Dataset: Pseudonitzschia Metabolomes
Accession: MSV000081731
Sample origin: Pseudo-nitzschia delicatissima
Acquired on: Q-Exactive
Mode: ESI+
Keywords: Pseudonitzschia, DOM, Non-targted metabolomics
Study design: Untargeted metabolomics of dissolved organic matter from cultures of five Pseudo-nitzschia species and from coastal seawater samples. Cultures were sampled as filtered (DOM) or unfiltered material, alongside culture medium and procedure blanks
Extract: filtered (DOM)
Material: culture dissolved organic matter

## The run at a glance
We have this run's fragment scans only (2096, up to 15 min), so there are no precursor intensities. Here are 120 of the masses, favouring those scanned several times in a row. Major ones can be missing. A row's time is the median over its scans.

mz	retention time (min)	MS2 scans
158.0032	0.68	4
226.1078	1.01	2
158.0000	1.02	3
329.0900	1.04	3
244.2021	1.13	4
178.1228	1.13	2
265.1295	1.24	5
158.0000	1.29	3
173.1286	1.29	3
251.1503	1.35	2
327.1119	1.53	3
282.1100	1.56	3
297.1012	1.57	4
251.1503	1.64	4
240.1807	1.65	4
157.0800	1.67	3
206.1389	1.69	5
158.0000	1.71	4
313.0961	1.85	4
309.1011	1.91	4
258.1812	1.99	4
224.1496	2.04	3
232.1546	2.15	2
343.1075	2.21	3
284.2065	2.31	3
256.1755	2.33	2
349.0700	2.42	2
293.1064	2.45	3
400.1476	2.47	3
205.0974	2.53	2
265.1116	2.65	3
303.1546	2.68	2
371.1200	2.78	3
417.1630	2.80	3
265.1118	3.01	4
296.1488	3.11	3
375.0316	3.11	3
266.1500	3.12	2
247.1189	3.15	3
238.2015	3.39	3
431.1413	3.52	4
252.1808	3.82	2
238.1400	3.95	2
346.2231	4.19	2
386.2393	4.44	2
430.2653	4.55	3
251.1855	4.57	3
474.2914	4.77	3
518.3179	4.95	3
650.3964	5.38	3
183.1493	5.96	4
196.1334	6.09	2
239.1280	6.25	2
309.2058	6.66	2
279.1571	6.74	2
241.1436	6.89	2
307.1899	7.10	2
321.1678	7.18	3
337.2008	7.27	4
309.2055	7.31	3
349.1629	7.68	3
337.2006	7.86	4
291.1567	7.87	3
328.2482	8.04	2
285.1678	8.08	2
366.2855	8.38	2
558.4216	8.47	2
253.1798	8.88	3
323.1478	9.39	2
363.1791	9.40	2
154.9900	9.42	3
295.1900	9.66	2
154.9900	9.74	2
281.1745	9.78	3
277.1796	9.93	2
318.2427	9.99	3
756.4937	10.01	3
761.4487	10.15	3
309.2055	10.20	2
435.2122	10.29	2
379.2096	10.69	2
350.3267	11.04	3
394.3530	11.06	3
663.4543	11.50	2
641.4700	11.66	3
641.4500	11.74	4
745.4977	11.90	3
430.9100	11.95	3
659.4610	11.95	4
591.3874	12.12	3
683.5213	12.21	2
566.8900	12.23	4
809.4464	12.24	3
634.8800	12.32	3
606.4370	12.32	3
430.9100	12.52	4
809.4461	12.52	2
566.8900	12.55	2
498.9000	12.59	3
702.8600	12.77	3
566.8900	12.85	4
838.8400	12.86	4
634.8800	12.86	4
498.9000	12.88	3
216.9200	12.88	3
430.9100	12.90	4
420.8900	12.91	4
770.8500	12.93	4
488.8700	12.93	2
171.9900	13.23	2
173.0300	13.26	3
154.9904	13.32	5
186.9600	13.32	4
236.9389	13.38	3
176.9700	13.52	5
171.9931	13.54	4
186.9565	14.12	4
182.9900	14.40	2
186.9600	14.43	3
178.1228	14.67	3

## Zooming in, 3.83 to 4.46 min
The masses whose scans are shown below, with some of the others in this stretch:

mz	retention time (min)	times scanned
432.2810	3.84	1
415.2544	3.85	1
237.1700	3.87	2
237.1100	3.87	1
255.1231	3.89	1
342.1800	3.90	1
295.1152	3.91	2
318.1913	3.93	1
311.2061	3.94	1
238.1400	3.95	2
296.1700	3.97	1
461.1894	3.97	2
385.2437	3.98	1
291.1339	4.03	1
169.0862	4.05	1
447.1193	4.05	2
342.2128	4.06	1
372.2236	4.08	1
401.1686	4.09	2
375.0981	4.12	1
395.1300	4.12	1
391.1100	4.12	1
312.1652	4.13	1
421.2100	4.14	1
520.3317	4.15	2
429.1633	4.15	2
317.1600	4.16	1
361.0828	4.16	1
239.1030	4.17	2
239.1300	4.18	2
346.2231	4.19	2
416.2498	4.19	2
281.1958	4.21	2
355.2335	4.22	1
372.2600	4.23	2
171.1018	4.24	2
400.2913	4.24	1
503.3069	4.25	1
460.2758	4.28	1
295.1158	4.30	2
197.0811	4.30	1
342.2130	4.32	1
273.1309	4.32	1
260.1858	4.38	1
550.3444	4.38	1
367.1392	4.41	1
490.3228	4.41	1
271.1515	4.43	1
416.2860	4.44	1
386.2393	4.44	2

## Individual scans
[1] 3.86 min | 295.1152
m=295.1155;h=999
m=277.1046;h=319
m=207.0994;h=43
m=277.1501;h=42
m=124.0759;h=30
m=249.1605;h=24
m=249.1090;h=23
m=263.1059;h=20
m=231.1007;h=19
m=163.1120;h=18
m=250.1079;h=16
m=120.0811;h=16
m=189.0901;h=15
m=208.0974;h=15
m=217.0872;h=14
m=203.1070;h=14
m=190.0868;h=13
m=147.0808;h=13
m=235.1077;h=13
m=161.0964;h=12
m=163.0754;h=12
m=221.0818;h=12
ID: Best ion formula, uncertain: C13H20NaO6+.
Assigned peaks:
  147.0808 C10H11O+
  163.1120 C11H15O+
  203.1070 C13H15O2+
  207.0994 C10H16NaO3+
  249.1090 C12H18NaO4+
  277.1046 C13H18NaO5+
  295.1155 C13H20NaO6+ (precursor)

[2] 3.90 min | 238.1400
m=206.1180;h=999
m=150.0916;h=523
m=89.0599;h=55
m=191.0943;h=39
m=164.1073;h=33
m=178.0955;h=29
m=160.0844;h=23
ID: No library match. Formula: undetermined. By mass alone: 89.0599 C4H9O2+.

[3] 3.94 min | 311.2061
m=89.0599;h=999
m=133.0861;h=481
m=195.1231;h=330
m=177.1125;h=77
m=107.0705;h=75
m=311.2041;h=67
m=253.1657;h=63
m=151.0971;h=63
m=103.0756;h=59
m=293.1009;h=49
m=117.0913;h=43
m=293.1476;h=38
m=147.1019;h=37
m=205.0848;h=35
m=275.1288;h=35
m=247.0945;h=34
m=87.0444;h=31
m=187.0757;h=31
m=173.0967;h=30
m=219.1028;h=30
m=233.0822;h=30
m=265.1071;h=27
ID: Likely formula C14H30O7 ([M+H]+, ion C14H31O7+).
Assigned peaks:
  89.0599 C4H9O2+
  103.0756 C5H11O2+
  107.0705 C4H11O3+
  117.0913 C6H13O2+
  133.0861 C6H13O3+
  151.0971 C6H15O4+
  177.1125 C8H17O4+
  195.1231 C8H19O5+
  253.1657 C11H25O6+
  311.2041 C14H31O7+ (precursor)

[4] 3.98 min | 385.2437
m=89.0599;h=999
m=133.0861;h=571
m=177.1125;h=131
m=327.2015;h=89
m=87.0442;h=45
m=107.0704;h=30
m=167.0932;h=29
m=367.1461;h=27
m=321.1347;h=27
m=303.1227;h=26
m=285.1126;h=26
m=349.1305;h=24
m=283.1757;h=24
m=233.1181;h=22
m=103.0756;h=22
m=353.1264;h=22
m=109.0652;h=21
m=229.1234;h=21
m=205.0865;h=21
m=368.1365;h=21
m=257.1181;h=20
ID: Likely formula C17H36O9 ([M+H]+, ion C17H37O9+). Likely class: Organooxygen compounds.
Possible structures for C17H36O9 [M+H]+ (probability):
  COCCOCCOCCOCCOCCOCCOCCOCCO 15%
  CC(CO)OCCOCCOCCOCCOCCOCCOCCO (in silico) 8%
  CC(O)COCCOCCOCCOCCOCCOCCOCCO 5%
  OCCCOCCOCCOCCOCCOCCOCCOCCO (in silico) 3%
  not listed 69%
Assigned peaks:
  87.0442 C4H7O2+
  89.0599 C4H9O2+
  133.0861 C6H13O3+
  177.1125 C8H17O4+
  327.2015 C14H31O8+

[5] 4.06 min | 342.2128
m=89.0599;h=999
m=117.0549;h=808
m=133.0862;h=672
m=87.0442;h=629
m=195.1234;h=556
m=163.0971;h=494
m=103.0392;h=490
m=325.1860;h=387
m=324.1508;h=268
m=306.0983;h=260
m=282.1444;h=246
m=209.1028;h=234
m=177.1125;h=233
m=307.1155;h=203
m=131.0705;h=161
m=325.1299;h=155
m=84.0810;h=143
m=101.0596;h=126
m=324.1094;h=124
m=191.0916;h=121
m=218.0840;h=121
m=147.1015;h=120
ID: Likely formula C14H28O8 ([M+NH4]+, ion C14H32NO8+).
Assigned peaks:
  87.0442 C4H7O2+
  89.0599 C4H9O2+
  101.0596 C5H9O2+
  103.0392 C4H7O3+
  117.0549 C5H9O3+
  131.0705 C6H11O3+
  133.0862 C6H13O3+
  147.1015 C7H15O3+
  163.0971 C7H15O4+
  177.1125 C8H17O4+
  195.1234 C8H19O5+
  209.1028 C8H17O6+
  325.1860 C14H29O8+

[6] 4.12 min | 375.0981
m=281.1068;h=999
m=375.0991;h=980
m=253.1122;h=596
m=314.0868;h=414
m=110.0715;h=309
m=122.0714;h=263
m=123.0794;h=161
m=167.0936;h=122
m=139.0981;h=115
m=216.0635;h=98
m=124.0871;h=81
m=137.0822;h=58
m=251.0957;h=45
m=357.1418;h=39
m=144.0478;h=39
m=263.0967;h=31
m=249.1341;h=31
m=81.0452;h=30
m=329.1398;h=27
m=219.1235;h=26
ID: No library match. Formula: undetermined. By mass alone: 139.0981 C6H11N4+, 137.0822 C6H9N4+, 124.0871 C6H10N3+, 122.0714 C6H8N3+, 110.0715 C5H8N3+. Often a marker: 110.0715 (histidine immonium); isomers are possible.

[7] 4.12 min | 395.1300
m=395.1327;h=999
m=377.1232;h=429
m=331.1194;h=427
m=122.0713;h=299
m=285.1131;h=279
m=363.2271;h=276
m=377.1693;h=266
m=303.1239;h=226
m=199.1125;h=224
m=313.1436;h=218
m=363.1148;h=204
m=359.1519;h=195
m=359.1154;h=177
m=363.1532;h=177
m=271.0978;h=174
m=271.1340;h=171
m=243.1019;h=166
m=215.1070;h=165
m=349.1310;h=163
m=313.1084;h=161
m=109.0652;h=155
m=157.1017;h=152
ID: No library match. Formula: undetermined. By mass alone: 157.1017 C12H13+, 122.0713 C6H8N3+, 109.0652 C7H9O+.

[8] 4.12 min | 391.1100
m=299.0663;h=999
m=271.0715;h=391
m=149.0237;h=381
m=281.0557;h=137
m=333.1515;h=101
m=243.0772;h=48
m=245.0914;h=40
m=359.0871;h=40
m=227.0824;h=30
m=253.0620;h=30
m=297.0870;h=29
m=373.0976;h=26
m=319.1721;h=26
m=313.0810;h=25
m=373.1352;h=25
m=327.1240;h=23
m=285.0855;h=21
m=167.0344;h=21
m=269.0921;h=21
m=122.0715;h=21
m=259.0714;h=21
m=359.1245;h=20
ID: Best formula C20H17F3N2OS as [M+H]+; not identified further.
Assigned peaks:
  149.0237 C6H7F2S+
  271.0715 C12H13F2N2OS+
  299.0663 C16H12FN2OS+

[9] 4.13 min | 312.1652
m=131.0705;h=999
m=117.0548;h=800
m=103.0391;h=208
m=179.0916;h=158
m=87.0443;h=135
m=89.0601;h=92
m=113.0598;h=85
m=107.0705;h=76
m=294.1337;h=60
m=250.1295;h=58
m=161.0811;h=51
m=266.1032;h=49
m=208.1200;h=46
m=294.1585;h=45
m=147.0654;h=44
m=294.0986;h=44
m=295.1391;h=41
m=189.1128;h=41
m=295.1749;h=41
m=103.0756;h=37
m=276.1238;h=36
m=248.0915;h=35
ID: Best ion formula, uncertain: C12H26NO8+. Another ion of the same compound would help confirm this.
Assigned peaks:
  87.0443 C4H7O2+
  89.0601 C4H9O2+
  103.0391 C4H7O3+
  107.0705 C4H11O3+
  113.0598 C6H9O2+
  117.0548 C5H9O3+
  131.0705 C6H11O3+
  147.0654 C6H11O4+
  161.0811 C7H13O4+
  179.0916 C7H15O5+
  189.1128 C9H17O4+
  250.1295 C10H20NO6+
  295.1391 C12H23O8+

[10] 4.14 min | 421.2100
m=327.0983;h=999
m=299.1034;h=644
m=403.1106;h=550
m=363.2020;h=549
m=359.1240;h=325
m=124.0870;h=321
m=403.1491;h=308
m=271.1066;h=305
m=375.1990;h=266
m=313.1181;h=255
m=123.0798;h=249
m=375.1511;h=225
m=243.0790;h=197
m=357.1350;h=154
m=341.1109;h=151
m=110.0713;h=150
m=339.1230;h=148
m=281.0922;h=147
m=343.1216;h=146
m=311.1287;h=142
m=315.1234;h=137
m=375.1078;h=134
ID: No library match. Formula: undetermined. By mass alone: 124.0870 C6H10N3+, 110.0713 C5H8N3+. Often a marker: 110.0713 (histidine immonium); isomers are possible.

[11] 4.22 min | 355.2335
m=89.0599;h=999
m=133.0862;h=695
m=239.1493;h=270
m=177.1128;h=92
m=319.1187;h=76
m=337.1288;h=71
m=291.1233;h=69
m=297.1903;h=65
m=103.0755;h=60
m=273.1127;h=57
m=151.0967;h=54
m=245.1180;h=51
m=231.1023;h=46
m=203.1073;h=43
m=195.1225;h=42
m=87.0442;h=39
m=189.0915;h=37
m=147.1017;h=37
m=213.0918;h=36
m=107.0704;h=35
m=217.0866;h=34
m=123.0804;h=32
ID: Likely formula C16H34O8 ([M+H]+, ion C16H35O8+). Likely class: Organooxygen compounds.
Assigned peaks:
  89.0599 C4H9O2+
  103.0755 C5H11O2+
  133.0862 C6H13O3+
  151.0967 C6H15O4+
  177.1128 C8H17O4+
  195.1225 C8H19O5+
  239.1493 C10H23O6+
  297.1903 C13H29O7+

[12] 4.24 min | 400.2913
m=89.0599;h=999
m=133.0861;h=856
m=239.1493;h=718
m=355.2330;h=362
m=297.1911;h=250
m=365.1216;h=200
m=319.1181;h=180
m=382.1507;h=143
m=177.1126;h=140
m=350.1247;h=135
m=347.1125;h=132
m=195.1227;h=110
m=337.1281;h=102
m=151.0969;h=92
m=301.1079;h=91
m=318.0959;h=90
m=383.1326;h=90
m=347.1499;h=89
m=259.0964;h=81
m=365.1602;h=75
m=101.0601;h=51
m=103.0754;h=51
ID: Best ion formula, uncertain: C18H42NO8+. The call may need more than this one scan.
Assigned peaks:
  89.0599 C4H9O2+
  101.0601 C5H9O2+
  103.0754 C5H11O2+
  133.0861 C6H13O3+
  151.0969 C6H15O4+
  177.1126 C8H17O4+
  195.1227 C8H19O5+
  239.1493 C10H23O6+
  297.1911 C13H29O7+
  355.2330 C16H35O8+

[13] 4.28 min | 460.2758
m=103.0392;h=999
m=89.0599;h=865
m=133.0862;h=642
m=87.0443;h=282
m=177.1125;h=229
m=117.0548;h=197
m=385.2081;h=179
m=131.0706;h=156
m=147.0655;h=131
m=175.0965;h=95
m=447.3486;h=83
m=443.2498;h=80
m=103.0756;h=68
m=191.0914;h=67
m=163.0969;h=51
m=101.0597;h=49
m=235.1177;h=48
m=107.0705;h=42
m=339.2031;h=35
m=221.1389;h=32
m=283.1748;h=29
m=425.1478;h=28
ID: Likely formula C19H38O11 ([M+NH4]+, ion C19H42NO11+). Likely class: Carboxylic acids and derivatives.
Possible structures for C19H38O11 [M+NH4]+ (probability):
  O=C(O)CCOCCOCCOCCOCCOCCOCCOCCOCCO 11%
  COC(=O)COCCOCCOCCOCCOCCOCCOCCOCCO 9%
  not listed 80%
Assigned peaks:
  87.0443 C4H7O2+
  89.0599 C4H9O2+
  101.0597 C5H9O2+
  103.0392 C4H7O3+
  103.0756 C5H11O2+
  107.0705 C4H11O3+
  117.0548 C5H9O3+
  131.0706 C6H11O3+
  133.0862 C6H13O3+
  147.0655 C6H11O4+
  163.0969 C7H15O4+
  175.0965 C8H15O4+
  177.1125 C8H17O4+
  191.0914 C8H15O5+
  235.1177 C10H19O6+
  385.2081 C16H33O10+
  443.2498 C19H39O11+

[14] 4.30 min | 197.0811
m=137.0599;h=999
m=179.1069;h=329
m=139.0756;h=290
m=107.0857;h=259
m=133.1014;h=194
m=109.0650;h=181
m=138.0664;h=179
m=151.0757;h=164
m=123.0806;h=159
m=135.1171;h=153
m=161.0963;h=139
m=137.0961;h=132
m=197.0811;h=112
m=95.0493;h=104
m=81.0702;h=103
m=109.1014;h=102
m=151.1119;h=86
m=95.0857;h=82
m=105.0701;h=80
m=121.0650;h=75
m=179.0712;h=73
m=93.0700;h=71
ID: Likely formula C10H12O4 ([M+H]+, ion C10H13O4+).
Assigned peaks:
  81.0702 C6H9+
  93.0700 C7H9+
  95.0493 C6H7O+
  95.0857 C7H11+
  105.0701 C8H9+
  107.0857 C8H11+
  109.0650 C7H9O+
  109.1014 C8H13+
  121.0650 C8H9O+
  123.0806 C8H11O+
  137.0599 C8H9O2+
  139.0756 C8H11O2+
  151.0757 C9H11O2+
  179.0712 C10H11O3+
  197.0811 C10H13O4+ (precursor)

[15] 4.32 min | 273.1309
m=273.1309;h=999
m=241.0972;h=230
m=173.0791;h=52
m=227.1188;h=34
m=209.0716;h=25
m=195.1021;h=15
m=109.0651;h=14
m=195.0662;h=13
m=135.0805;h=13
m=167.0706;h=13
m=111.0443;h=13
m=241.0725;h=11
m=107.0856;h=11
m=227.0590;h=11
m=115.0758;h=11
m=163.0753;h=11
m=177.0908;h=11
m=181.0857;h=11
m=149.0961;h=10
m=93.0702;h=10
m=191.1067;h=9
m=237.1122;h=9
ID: Ion formula C11H22NaO6+; adduct and structure open. Another ion of the same compound would help confirm this.

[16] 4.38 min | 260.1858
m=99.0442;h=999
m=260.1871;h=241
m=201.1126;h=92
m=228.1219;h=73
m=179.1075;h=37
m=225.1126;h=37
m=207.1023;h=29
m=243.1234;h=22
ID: Ion formula C13H26NO4+; adduct and structure open.
Possible structures for C13H26NO4 [M]+ (probability):
  [4-carboxy-3-(3-methylbutanoyloxy)butyl]-trimethylazanium, CC(C)CC(=O)OC(CC[N+](C)(C)C)CC(=O)O 8%
  (4-carboxy-3-pentanoyloxybutyl)-trimethylazanium, CCCCC(=O)OC(CC[N+](C)(C)C)CC(=O)O 5%
  not listed 87%
Assigned peaks:
  99.0442 C5H7O2+
  201.1126 C10H17O4+
  260.1871 C13H26NO4+ (precursor)

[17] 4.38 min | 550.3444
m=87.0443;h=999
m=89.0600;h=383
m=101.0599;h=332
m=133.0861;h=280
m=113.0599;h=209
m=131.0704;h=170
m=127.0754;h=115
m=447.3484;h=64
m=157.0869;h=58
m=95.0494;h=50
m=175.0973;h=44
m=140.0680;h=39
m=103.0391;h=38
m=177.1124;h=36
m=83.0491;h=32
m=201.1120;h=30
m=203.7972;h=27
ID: Likely formula C23H48O13 ([M+NH4]+, ion C23H52NO13+).
Possible structures for C23H48O13 [M+NH4]+ (probability):
  COC(O)COCCOCCOCCOCCOCCOCCOCCOCCOCCOCCO 18%
  OCCOCCOCCOCC(COCCOCCO)(COCCOCCO)COCCOCCO 4%
  not listed 78%
Assigned peaks:
  87.0443 C4H7O2+
  89.0600 C4H9O2+
  95.0494 C6H7O+
  101.0599 C5H9O2+
  113.0599 C6H9O2+
  127.0754 C7H11O2+
  131.0704 C6H11O3+
  133.0861 C6H13O3+
  157.0869 C8H13O3+
  175.0973 C8H15O4+

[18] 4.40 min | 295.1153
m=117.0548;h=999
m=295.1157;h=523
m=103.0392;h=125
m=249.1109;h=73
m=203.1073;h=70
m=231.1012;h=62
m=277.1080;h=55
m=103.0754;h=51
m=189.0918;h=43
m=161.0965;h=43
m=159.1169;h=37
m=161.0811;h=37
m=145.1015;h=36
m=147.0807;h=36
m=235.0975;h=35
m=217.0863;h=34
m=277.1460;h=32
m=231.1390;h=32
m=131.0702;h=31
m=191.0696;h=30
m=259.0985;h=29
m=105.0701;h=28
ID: Best ion formula, uncertain: C13H20NaO6+. A better scan would help confirm this.
Assigned peaks:
  103.0392 C4H7O3+
  103.0754 C5H11O2+
  117.0548 C5H9O3+
  161.0965 C11H13O+
  189.0918 C12H13O2+
  203.1073 C13H15O2+
  249.1109 C12H18NaO4+
  295.1157 C13H20NaO6+ (precursor)

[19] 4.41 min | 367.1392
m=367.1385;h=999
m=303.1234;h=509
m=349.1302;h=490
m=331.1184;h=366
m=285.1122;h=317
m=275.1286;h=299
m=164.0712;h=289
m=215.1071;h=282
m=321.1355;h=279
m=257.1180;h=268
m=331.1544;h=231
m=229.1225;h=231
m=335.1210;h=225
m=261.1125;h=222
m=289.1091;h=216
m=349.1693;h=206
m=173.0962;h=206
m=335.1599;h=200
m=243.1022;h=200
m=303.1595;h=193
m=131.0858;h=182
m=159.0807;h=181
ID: Likely formula C18H22O8 ([M+H]+, ion C18H23O8+).
Assigned peaks:
  131.0858 C10H11+
  159.0807 C11H11O+
  173.0962 C12H13O+
  215.1071 C14H15O2+
  229.1225 C15H17O2+
  243.1022 C15H15O3+
  257.1180 C16H17O3+
  261.1125 C15H17O4+
  275.1286 C16H19O4+
  285.1122 C17H17O4+
  303.1234 C17H19O5+
  331.1184 C18H19O6+
  367.1385 C18H23O8+ (precursor)

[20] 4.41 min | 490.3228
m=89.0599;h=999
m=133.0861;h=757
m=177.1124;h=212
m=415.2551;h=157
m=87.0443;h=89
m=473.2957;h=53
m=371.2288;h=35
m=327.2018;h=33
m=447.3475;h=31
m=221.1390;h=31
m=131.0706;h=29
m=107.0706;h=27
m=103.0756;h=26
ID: Likely COCCOCCOCCOCCOCCOCCOCCOCCOCCOCCO (C21H44O11, [M+NH4]+).
Possible structures for C21H44O11 [M+NH4]+ (probability):
  COCCOCCOCCOCCOCCOCCOCCOCCOCCOCCO 72%
  not listed 28%
Assigned peaks:
  87.0443 C4H7O2+
  89.0599 C4H9O2+
  133.0861 C6H13O3+
  177.1124 C8H17O4+
  415.2551 C18H39O10+
  473.2957 C21H45O11+

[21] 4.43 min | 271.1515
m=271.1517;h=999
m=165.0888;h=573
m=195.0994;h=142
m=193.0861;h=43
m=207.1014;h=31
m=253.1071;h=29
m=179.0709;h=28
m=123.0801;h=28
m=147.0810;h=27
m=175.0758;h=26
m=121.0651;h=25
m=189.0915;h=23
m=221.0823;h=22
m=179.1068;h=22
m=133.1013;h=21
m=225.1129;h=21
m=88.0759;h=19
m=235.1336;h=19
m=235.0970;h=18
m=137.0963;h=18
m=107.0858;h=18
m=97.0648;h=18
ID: Likely formula C12H24O5 ([M+Na]+, ion C12H24NaO5+). Another ion of the same compound would help confirm this.
Assigned peaks:
  121.0651 C8H9O+
  123.0801 C8H11O+
  147.0810 C10H11O+
  165.0888 C8H14NaO2+
  195.0994 C9H16NaO3+
  271.1517 C12H24NaO5+ (precursor)

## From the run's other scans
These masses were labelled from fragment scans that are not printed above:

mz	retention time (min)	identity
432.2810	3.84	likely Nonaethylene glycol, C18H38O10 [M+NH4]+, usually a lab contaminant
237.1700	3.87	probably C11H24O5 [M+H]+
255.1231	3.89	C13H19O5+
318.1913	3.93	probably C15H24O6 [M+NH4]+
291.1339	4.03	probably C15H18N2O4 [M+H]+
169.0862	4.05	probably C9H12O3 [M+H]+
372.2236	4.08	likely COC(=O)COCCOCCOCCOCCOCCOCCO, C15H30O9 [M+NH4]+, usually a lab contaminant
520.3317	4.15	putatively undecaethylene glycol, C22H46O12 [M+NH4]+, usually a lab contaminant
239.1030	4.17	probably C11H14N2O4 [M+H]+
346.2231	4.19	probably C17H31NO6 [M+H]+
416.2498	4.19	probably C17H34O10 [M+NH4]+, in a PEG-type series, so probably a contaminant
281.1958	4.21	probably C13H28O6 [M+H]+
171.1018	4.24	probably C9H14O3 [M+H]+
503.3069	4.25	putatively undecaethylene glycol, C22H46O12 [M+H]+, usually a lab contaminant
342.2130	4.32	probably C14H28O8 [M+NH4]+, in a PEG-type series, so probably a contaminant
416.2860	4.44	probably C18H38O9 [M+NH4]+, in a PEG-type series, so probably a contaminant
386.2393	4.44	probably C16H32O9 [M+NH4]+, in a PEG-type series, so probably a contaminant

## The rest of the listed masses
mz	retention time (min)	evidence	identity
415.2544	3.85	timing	probably [M+H]+ of the molecule that gives 432.2810 (likely Nonaethylene glycol), usually a lab contaminant
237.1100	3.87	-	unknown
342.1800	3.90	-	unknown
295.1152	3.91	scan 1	tentatively C13H20NaO6+
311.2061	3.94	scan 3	probably C14H30O7 [M+H]+
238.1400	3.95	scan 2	unknown
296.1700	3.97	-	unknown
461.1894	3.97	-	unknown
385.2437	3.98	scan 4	probably C17H36O9 [M+H]+, in a PEG-type series, so probably a contaminant
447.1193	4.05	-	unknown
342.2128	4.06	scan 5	probably C14H28O8 [M+NH4]+, in a PEG-type series, so probably a contaminant
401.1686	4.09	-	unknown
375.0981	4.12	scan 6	unknown
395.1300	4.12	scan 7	unknown
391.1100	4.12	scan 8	probably C20H17F3N2OS [M+H]+
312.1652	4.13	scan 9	tentatively C12H26NO8+
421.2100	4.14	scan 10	unknown
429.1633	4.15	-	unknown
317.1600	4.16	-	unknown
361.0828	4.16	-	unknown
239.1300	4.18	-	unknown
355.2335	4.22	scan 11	probably C16H34O8 [M+H]+
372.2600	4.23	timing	probably [M+NH4]+ of the molecule that gives 355.2335 (C16H34O8)
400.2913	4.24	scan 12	tentatively C18H42NO8+
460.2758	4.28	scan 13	probably C19H38O11 [M+NH4]+, in a PEG-type series, so probably a contaminant
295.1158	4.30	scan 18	tentatively C13H20NaO6+
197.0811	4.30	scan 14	probably C10H12O4 [M+H]+
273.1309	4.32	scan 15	probably C11H22NaO6+
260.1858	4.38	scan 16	C13H26NO4+
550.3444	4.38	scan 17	probably C23H48O13 [M+NH4]+
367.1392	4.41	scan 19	probably C18H22O8 [M+H]+
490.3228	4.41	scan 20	likely COCCOCCOCCOCCOCCOCCOCCOCCOCCOCCO, C21H44O11 [M+NH4]+, usually a lab contaminant
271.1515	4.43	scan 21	probably C12H24O5 [M+Na]+

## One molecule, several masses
- At 3.84 min, 2 masses probably come from one molecule, likely Nonaethylene glycol (C18H38O10), usually a lab contaminant: 432.2810 [M+NH4]+ and 415.2544 [M+H]+.
- At 4.22 min, 2 masses probably come from one molecule, C16H34O8: 355.2335 [M+H]+ and 372.2600 [M+NH4]+.